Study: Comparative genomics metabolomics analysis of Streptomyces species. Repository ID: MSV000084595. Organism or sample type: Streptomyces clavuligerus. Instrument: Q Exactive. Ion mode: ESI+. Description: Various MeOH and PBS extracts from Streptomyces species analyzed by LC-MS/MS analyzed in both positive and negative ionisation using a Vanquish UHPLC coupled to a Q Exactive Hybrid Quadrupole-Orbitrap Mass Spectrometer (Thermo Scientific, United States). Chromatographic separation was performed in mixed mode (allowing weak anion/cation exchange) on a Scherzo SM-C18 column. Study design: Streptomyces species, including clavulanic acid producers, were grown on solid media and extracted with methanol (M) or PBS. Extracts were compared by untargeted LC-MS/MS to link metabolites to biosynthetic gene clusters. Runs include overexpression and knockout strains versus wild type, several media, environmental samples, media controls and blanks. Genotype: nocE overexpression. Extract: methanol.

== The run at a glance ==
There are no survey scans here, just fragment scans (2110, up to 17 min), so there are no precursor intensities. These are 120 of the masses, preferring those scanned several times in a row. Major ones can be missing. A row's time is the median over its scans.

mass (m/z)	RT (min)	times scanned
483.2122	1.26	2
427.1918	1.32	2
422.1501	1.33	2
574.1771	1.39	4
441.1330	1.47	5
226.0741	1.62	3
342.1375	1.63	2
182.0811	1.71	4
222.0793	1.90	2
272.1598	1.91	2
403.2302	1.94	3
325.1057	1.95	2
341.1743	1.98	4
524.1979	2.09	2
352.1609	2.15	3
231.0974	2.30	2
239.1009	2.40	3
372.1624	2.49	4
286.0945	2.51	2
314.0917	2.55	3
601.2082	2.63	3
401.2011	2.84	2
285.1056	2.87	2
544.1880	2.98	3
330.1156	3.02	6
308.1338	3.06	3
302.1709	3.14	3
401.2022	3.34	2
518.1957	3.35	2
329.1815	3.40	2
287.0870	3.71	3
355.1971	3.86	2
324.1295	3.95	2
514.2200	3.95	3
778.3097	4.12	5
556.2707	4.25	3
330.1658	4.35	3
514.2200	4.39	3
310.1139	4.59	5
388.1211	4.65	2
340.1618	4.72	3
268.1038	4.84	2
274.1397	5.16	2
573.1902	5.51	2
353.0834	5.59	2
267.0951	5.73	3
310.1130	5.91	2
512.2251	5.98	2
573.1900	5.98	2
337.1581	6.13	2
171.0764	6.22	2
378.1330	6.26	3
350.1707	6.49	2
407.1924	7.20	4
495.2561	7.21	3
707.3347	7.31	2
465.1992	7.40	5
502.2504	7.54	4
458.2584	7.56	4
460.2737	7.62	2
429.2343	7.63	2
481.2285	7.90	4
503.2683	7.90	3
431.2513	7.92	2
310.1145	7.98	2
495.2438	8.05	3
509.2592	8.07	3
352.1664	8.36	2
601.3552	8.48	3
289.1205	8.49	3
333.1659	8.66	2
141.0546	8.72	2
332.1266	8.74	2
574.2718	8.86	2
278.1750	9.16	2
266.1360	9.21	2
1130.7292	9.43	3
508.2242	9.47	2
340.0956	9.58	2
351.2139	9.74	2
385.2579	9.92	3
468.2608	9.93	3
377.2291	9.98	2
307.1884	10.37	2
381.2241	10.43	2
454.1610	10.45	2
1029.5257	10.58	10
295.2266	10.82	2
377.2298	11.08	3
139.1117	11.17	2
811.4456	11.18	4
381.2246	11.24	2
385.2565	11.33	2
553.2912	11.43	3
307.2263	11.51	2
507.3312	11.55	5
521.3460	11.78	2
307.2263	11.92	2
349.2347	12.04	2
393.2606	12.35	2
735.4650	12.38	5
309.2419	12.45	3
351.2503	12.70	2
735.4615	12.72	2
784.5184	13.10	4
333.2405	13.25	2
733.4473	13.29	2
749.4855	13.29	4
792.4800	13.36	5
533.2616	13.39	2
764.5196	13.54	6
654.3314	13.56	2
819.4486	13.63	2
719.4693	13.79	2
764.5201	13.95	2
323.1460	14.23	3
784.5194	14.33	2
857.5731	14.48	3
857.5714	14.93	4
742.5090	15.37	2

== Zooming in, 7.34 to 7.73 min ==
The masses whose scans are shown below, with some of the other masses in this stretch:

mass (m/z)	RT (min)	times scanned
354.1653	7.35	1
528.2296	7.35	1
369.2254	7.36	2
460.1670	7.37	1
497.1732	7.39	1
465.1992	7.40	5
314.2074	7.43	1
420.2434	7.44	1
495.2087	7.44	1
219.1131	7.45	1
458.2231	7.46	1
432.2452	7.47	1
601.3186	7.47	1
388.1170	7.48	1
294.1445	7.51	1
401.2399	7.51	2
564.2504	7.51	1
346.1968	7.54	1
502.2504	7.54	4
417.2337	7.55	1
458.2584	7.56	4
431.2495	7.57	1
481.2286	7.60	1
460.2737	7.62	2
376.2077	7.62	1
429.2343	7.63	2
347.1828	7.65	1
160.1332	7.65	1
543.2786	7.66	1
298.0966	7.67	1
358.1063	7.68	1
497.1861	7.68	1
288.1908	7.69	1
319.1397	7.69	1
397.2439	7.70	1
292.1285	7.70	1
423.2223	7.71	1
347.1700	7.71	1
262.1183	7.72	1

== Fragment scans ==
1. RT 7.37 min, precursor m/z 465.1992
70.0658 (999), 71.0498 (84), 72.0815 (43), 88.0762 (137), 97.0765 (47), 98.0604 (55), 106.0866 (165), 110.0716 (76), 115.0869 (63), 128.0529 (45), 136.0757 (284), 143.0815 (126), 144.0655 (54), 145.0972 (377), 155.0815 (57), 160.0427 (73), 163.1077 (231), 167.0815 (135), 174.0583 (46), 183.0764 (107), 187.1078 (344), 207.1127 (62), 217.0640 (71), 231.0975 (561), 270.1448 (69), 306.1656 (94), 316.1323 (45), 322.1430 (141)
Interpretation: Tentative composition C21H29N4O8+. This spectrum alone may not be enough to confirm it.
Peaks:
  70.0658: C4H8N+
  71.0498: C4H7O+
  72.0815: C4H10N+
  88.0762: C4H10NO+
  97.0765: C5H9N2+
  98.0604: C5H8NO+
  106.0866: C4H12NO2+
  110.0716: C5H8N3+
  115.0869: C5H11N2O+
  136.0757: C8H10NO+
  143.0815: C6H11N2O2+
  144.0655: C6H10NO3+
  145.0972: C6H13N2O2+
  155.0815: C7H11N2O2+
  163.1077: C6H15N2O3+
  167.0815: C8H11N2O2+
  183.0764: C8H11N2O3+
  187.1078: C8H15N2O3+
  207.1127: C11H15N2O2+
  231.0975: C9H15N2O5+
  270.1448: C12H20N3O4+ (C9H9NO4 lost)
  322.1430: C18H18N4O2+•

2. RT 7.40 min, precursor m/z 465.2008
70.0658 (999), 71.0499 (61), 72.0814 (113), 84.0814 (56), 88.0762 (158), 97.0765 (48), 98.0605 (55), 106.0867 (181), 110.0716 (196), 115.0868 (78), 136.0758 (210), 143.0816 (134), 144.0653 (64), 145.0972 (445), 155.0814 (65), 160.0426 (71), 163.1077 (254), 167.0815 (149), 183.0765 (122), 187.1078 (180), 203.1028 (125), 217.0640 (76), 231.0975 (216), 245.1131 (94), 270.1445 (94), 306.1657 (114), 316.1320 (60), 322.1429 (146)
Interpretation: Fragments with one fitting formula: 167.0815 C8H11N2O2+, 163.1077 C6H15N2O3+, 155.0814 C7H11N2O2+, 145.0972 C6H13N2O2+, 143.0816 C6H11N2O2+, 136.0758 C8H10NO+, 115.0868 C5H11N2O+, 110.0716 C5H8N3+, 106.0867 C4H12NO2+, 98.0605 C5H8NO+, 88.0762 C4H10NO+, 84.0814 C5H10N+, 72.0814 C4H10N+, 70.0658 C4H8N+.

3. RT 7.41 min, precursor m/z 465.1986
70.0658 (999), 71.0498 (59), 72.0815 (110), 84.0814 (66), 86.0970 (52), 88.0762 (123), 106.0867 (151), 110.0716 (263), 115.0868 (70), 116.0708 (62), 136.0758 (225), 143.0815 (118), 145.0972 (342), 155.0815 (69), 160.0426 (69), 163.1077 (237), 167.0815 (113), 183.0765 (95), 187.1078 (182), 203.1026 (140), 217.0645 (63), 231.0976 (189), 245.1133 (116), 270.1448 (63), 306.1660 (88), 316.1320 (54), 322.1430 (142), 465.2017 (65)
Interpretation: Tentative composition C21H29N4O8+. This spectrum alone may not be enough to confirm it.
Peaks:
  70.0658: C4H8N+
  71.0498: C4H7O+
  72.0815: C4H10N+
  84.0814: C5H10N+
  86.0970: C5H12N+
  88.0762: C4H10NO+
  106.0867: C4H12NO2+
  110.0716: C5H8N3+
  115.0868: C5H11N2O+
  116.0708: C5H10NO2+
  136.0758: C8H10NO+
  143.0815: C6H11N2O2+
  145.0972: C6H13N2O2+
  155.0815: C7H11N2O2+
  163.1077: C6H15N2O3+
  167.0815: C8H11N2O2+
  183.0765: C8H11N2O3+
  187.1078: C8H15N2O3+
  203.1026: C8H15N2O4+
  217.0645: C16H9O+
  231.0976: C9H15N2O5+
  245.1133: C10H17N2O5+
  270.1448: C12H20N3O4+ (C9H9NO4 lost)
  306.1660: C12H24N3O6+ (C9H5NO2 lost)
  322.1430: C18H18N4O2+•
  465.2017: C21H29N4O8+ (precursor)

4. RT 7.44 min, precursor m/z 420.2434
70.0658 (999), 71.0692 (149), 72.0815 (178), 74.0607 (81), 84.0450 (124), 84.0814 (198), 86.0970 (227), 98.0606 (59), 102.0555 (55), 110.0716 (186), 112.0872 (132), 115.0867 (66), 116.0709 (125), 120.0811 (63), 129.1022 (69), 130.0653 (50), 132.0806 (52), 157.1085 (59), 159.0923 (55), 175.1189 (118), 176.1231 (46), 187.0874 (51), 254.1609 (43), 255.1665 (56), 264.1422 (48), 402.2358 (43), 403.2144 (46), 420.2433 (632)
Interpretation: Fragments with one fitting formula: 159.0923 C10H11N2+, 157.1085 C6H13N4O+, 132.0806 C9H10N+, 129.1022 C6H13N2O+, 120.0811 C8H10N+, 116.0709 C5H10NO2+, 115.0867 C5H11N2O+, 112.0872 C5H10N3+, 110.0716 C5H8N3+, 102.0555 C4H8NO2+, 98.0606 C5H8NO+, 86.0970 C5H12N+, 84.0814 C5H10N+, 84.0450 C4H6NO+, 74.0607 C3H8NO+, 72.0815 C4H10N+.

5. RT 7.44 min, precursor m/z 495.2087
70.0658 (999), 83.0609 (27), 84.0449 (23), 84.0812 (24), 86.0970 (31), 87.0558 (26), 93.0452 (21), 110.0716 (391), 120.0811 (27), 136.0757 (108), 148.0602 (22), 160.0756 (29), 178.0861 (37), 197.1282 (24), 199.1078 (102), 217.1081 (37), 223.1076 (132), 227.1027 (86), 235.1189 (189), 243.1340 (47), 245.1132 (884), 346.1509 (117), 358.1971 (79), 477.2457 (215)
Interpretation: Likely formula C22H30N4O9 ([M+H]+, ion C22H31N4O9+).
Peaks:
  70.0658: C4H8N+
  110.0716: C5H8N3+
  136.0757: C8H10NO+
  199.1078: C9H15N2O3+
  223.1076: C11H15N2O3+
  227.1027: C10H15N2O4+
  243.1340: C11H19N2O4+
  245.1132: C10H17N2O5+
  346.1509: C15H24NO8+ (C7H7N3O lost)
  358.1971: C16H28N3O6+ (C6H3NO3 lost)
Ranked candidates for C22H30N4O9 [M+H]+:
  0.07 NC(Cc1ccc(O)cc1)C(=O)NC(CO)C(=O)N1CCCC1C(=O)NC(CCC(=O)O)C(=O)O (in silico)
  0.04 NC(CO)C(=O)NC(Cc1ccc(O)cc1)C(=O)N1CCCC1C(=O)NC(CCC(=O)O)C(=O)O (in silico)
  0.89 not listed

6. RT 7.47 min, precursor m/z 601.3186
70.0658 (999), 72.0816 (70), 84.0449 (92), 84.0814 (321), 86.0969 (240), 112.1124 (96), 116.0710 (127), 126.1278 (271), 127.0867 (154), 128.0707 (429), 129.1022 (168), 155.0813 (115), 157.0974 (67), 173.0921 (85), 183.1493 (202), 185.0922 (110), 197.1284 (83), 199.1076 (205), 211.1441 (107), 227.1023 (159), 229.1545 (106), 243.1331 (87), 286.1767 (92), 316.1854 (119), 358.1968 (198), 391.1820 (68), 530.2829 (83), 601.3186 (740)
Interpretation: Fragments with one fitting formula: 173.0921 C7H13N2O3+, 157.0974 C7H13N2O2+, 129.1022 C6H13N2O+, 128.0707 C6H10NO2+, 127.0867 C6H11N2O+, 126.1278 C8H16N+, 116.0710 C5H10NO2+, 112.1124 C7H14N+, 86.0969 C5H12N+, 84.0814 C5H10N+, 84.0449 C4H6NO+, 70.0658 C4H8N+. Tentative formulas, best first: C26H45N6O10+, score 0.41.

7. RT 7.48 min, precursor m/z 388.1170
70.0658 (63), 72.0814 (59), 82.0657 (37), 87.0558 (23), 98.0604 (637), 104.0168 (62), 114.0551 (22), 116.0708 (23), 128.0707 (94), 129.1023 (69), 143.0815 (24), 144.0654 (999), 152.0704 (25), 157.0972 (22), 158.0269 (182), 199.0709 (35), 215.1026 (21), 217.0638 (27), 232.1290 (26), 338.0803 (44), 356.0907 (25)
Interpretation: Likely formula C15H21N3O7S ([M+H]+, ion C15H22N3O7S+).
Peaks:
  70.0658: C4H8N+
  72.0814: C4H10N+
  98.0604: C5H8NO+
  104.0168: C3H6NOS+
  128.0707: C6H10NO2+
  129.1023: C6H13N2O+
  144.0654: C6H10NO3+
  158.0269: C6H8NO2S+
  338.0803: C14H16N3O5S+

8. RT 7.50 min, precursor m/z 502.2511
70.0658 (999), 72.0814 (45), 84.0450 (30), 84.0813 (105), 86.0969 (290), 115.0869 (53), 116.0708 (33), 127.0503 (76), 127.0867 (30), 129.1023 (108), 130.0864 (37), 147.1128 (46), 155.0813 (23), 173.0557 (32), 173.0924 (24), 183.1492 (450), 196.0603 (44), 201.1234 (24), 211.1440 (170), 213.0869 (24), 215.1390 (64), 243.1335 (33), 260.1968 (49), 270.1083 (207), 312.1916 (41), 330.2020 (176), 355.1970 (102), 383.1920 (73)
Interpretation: Tentative composition C21H36N5O9+. This scan alone may not settle the call.
Peaks:
  70.0658: C4H8N+
  72.0814: C4H10N+
  84.0813: C5H10N+
  86.0969: C5H12N+
  115.0869: C5H11N2O+
  127.0503: C5H7N2O2+
  129.1023: C6H13N2O+
  147.1128: C6H15N2O2+
  183.1492: C10H19N2O+
  196.0603: C9H10NO4+
  211.1440: C11H19N2O2+
  215.1390: C10H19N2O3+
  260.1968: C12H26N3O3+
  270.1083: C11H16N3O5+
  312.1916: C15H26N3O4+ (C6H10N2O5 lost)
  355.1970: C15H31O9+ (C6H5N5 lost)

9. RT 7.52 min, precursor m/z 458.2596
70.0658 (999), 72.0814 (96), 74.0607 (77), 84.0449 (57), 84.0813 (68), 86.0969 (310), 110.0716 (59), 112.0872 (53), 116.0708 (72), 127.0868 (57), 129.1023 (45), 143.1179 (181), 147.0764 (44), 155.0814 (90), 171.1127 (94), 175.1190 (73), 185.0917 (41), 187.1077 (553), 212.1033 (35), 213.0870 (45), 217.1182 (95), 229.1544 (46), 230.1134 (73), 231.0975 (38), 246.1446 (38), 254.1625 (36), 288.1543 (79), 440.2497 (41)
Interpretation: Tentative composition C20H36N5O7+. This scan alone may not settle the call.
Peaks:
  70.0658: C4H8N+
  72.0814: C4H10N+
  74.0607: C3H8NO+
  84.0449: C4H6NO+
  84.0813: C5H10N+
  86.0969: C5H12N+
  110.0716: C5H8N3+
  112.0872: C5H10N3+
  116.0708: C5H10NO2+
  127.0868: C6H11N2O+
  129.1023: C6H13N2O+
  143.1179: C7H15N2O+
  147.0764: C5H11N2O3+
  155.0814: C7H11N2O2+
  171.1127: C8H15N2O2+
  175.1190: C6H15N4O2+
  185.0917: C8H13N2O3+
  187.1077: C8H15N2O3+
  213.0870: C9H13N2O4+
  217.1182: C9H17N2O4+
  229.1544: C11H21N2O3+
  230.1134: C9H16N3O4+

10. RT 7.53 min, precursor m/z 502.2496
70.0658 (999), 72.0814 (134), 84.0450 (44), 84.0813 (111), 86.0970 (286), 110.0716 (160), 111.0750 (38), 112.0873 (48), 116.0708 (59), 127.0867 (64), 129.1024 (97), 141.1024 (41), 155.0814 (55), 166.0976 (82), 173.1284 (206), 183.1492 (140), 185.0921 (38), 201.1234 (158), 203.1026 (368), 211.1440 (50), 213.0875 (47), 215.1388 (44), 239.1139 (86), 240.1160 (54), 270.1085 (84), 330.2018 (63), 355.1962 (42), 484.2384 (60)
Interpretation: Tentative composition C21H36N5O9+.
Peaks:
  70.0658: C4H8N+
  72.0814: C4H10N+
  84.0450: C4H6NO+
  84.0813: C5H10N+
  86.0970: C5H12N+
  110.0716: C5H8N3+
  112.0873: C5H10N3+
  116.0708: C5H10NO2+
  127.0867: C6H11N2O+
  129.1024: C6H13N2O+
  141.1024: C7H13N2O+
  155.0814: C7H11N2O2+
  166.0976: C8H12N3O+
  173.1284: C8H17N2O2+
  183.1492: C10H19N2O+
  201.1234: C9H17N2O3+
  203.1026: C8H15N2O4+
  211.1440: C11H19N2O2+
  213.0875: C9H13N2O4+
  215.1388: C10H19N2O3+
  270.1085: C11H16N3O5+
  355.1962: C15H31O9+ (C6H5N5 lost)

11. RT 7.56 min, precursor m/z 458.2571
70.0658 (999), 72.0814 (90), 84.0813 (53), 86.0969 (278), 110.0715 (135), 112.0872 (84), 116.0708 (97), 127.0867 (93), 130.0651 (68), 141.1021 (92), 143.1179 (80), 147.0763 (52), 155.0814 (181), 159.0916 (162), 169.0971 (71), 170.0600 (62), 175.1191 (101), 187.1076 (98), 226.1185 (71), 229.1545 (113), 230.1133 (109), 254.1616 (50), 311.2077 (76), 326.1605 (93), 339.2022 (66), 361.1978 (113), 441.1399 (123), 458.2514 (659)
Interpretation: Fragments with one fitting formula: 159.0916 C10H11N2+, 155.0814 C7H11N2O2+, 147.0763 C5H11N2O3+, 143.1179 C7H15N2O+, 141.1021 C7H13N2O+, 130.0651 C9H8N+, 127.0867 C6H11N2O+, 116.0708 C5H10NO2+, 112.0872 C5H10N3+, 110.0715 C5H8N3+, 86.0969 C5H12N+, 84.0813 C5H10N+, 72.0814 C4H10N+, 70.0658 C4H8N+.

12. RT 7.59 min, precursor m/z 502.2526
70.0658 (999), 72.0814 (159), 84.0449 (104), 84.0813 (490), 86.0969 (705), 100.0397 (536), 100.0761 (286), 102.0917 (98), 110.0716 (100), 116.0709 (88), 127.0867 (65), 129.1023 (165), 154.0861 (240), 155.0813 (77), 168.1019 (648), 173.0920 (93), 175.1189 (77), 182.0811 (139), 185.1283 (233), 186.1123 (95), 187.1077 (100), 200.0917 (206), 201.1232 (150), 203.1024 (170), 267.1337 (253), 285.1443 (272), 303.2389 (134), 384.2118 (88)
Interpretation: Fragments with one fitting formula: 173.0920 C7H13N2O3+, 154.0861 C8H12NO2+, 129.1023 C6H13N2O+, 127.0867 C6H11N2O+, 116.0709 C5H10NO2+, 110.0716 C5H8N3+, 102.0917 C5H12NO+, 100.0761 C5H10NO+, 100.0397 C4H6NO2+, 86.0969 C5H12N+, 84.0813 C5H10N+, 84.0449 C4H6NO+, 72.0814 C4H10N+, 70.0658 C4H8N+.

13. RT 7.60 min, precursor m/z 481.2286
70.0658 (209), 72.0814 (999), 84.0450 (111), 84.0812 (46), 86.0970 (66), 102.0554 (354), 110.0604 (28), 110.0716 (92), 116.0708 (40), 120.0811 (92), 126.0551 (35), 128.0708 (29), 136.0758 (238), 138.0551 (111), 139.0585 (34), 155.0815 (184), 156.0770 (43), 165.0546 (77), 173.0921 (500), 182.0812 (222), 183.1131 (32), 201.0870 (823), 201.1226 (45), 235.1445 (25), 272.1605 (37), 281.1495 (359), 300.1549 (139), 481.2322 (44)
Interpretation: Likely formula C22H32N4O8 ([M+H]+, ion C22H33N4O8+).
Peaks:
  70.0658: C4H8N+
  72.0814: C4H10N+
  84.0450: C4H6NO+
  84.0812: C5H10N+
  86.0970: C5H12N+
  102.0554: C4H8NO2+
  110.0716: C5H8N3+
  116.0708: C5H10NO2+
  120.0811: C8H10N+
  136.0758: C8H10NO+
  138.0551: C7H8NO2+
  155.0815: C7H11N2O2+
  156.0770: C6H10N3O2+
  165.0546: C9H9O3+
  173.0921: C7H13N2O3+
  182.0812: C9H12NO3+
  201.0870: C8H13N2O4+
  281.1495: C14H21N2O4+
  481.2322: C22H33N4O8+ (precursor)

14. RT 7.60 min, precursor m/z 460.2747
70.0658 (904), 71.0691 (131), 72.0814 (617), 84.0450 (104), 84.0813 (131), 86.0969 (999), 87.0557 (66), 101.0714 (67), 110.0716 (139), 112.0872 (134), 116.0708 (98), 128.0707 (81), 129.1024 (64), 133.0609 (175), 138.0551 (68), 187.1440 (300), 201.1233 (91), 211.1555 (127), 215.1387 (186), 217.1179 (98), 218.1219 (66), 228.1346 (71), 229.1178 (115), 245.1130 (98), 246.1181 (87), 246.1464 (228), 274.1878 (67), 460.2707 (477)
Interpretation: Fragments with one fitting formula: 138.0551 C7H8NO2+, 129.1024 C6H13N2O+, 128.0707 C6H10NO2+, 116.0708 C5H10NO2+, 112.0872 C5H10N3+, 110.0716 C5H8N3+, 101.0714 C4H9N2O+, 87.0557 C3H7N2O+, 86.0969 C5H12N+, 84.0813 C5H10N+, 84.0450 C4H6NO+, 72.0814 C4H10N+, 70.0658 C4H8N+.

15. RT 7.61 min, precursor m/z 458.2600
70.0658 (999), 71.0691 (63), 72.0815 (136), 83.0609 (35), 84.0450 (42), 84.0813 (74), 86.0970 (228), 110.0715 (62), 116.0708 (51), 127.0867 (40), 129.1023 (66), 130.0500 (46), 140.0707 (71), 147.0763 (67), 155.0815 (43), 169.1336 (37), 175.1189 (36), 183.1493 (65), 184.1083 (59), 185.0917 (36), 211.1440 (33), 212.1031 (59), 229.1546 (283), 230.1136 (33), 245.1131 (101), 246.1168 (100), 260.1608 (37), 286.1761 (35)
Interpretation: Likely formula C20H35N5O7 ([M+H]+, ion C20H36N5O7+).
Peaks:
  70.0658: C4H8N+
  72.0815: C4H10N+
  84.0450: C4H6NO+
  84.0813: C5H10N+
  86.0970: C5H12N+
  110.0715: C5H8N3+
  116.0708: C5H10NO2+
  127.0867: C6H11N2O+
  129.1023: C6H13N2O+
  130.0500: C5H8NO3+
  140.0707: C7H10NO2+
  147.0763: C5H11N2O3+
  155.0815: C7H11N2O2+
  183.1493: C10H19N2O+
  184.1083: C8H14N3O2+
  212.1031: C9H14N3O3+
  229.1546: C11H21N2O3+
  245.1131: C10H17N2O5+

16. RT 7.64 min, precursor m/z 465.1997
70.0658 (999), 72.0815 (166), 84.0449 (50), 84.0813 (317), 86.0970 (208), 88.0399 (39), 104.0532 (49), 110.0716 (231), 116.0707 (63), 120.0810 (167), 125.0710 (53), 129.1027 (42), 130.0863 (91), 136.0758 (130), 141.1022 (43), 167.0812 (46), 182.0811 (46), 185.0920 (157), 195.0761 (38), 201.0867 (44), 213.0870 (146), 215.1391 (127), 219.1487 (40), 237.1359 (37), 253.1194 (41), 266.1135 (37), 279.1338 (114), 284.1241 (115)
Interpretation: Fragments with one fitting formula: 136.0758 C8H10NO+, 130.0863 C6H12NO2+, 125.0710 C6H9N2O+, 120.0810 C8H10N+, 116.0707 C5H10NO2+, 110.0716 C5H8N3+, 86.0970 C5H12N+, 84.0813 C5H10N+, 72.0815 C4H10N+, 70.0658 C4H8N+.

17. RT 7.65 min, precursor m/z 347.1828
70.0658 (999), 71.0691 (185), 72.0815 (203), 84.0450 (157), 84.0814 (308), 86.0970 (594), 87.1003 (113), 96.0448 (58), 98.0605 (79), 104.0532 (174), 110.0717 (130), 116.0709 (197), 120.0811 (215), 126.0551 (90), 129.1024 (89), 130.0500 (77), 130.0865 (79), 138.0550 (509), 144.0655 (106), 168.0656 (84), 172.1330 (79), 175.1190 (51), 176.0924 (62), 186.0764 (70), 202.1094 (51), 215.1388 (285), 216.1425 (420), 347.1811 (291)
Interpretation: Tentative composition C15H28N3O4S+. What was isolated is the M+1 isotope of that ion.

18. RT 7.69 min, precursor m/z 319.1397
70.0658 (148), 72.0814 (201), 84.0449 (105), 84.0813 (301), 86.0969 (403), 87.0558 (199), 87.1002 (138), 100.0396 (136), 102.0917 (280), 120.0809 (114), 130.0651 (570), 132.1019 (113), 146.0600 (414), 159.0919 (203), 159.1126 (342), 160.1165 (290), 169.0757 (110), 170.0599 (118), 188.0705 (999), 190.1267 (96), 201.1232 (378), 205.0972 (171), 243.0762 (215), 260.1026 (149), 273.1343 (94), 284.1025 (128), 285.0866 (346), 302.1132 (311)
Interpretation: [M+H]+ of C15H18N4O4; probably Asn-Trp, NC(=O)CC(N)C(=O)NC(Cc1c[nH]c2ccccc12)C(=O)O or a near isomer. Class: Carboxylic acids and derivatives.
Peaks:
  70.0658: C4H8N+
  72.0814: C4H10N+
  84.0449: C4H6NO+
  84.0813: C5H10N+
  86.0969: C5H12N+
  87.0558: C3H7N2O+
  100.0396: C4H6NO2+
  102.0917: C5H12NO+
  120.0809: C8H10N+ (C7H9N3O4 lost)
  130.0651: C9H8N+ (C6H11N3O4 lost)
  132.1019: C6H14NO2+ (C9H5N3O2 lost)
  146.0600: C9H8NO+ (C6H11N3O3 lost)
  159.0919: C10H11N2+ (C5H8N2O4 lost)
  159.1126: C7H15N2O2+ (C8H4N2O2 lost)
  169.0757: C11H9N2+ (C4H10N2O4 lost)
  170.0599: C11H8NO+ (C4H11N3O3 lost)
  188.0705: C11H10NO2+ (C4H9N3O2 lost)
  205.0972: C11H13N2O2+ (C4H6N2O2 lost)
  243.0762: C13H11N2O3+ (C2H8N2O lost)
  260.1026: C13H14N3O3+ (C2H5NO lost)
  273.1343: C14H17N4O2+ (CH2O2 lost)

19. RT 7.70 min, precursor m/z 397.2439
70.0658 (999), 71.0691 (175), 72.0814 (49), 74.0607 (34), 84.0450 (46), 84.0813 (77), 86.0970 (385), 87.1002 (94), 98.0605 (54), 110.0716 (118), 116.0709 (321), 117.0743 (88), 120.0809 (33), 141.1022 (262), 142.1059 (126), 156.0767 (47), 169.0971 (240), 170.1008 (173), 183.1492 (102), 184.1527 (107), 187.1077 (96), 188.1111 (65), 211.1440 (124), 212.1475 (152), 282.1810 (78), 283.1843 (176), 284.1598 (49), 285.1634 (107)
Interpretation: Likely formula C19H32N4O5 ([M+H]+, ion C19H33N4O5+). Class: Polypeptides.
Peaks:
  70.0658: C4H8N+
  72.0814: C4H10N+
  84.0450: C4H6NO+
  84.0813: C5H10N+
  86.0970: C5H12N+
  98.0605: C5H8NO+
  110.0716: C5H8N3+
  116.0709: C5H10NO2+
  141.1022: C7H13N2O+
  156.0767: C6H10N3O2+
  169.0971: C8H13N2O2+
  183.1492: C10H19N2O+
  187.1077: C8H15N2O3+
  211.1440: C11H19N2O2+ (C8H14N2O3 lost)
  282.1810: C14H24N3O3+ (C5H9NO2 lost)

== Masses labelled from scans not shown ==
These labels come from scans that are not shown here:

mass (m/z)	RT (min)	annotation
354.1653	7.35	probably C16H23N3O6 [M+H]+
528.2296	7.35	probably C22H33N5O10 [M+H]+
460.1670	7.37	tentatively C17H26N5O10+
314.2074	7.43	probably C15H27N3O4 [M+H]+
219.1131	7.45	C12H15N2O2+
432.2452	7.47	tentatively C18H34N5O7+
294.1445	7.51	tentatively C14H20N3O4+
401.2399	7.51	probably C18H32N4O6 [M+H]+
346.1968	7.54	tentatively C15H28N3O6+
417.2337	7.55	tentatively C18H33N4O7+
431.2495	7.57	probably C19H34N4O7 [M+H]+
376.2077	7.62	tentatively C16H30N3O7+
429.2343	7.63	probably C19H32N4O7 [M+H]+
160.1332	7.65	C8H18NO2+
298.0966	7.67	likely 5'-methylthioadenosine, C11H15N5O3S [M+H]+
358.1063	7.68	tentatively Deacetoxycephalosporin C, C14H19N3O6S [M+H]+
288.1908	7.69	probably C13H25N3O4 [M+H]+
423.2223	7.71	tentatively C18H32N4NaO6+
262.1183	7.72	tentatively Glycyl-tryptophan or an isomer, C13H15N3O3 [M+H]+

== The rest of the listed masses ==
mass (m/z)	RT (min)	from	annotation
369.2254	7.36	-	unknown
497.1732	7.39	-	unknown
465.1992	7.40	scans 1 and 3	tentatively C21H29N4O8+
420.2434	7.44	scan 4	unknown
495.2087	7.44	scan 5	probably C22H30N4O9 [M+H]+
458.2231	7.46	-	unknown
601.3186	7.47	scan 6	unknown
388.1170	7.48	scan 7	probably C15H21N3O7S [M+H]+
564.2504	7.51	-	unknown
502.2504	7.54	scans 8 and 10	tentatively C21H36N5O9+
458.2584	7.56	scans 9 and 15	probably C20H35N5O7 [M+H]+
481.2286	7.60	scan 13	probably C22H32N4O8 [M+H]+
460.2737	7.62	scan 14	unknown
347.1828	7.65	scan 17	perhaps an isotope peak of C15H28N3O4S+
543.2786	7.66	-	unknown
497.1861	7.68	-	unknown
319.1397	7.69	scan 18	likely Asn-Trp or an isomer, C15H18N4O4 [M+H]+
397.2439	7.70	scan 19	probably C19H32N4O5 [M+H]+
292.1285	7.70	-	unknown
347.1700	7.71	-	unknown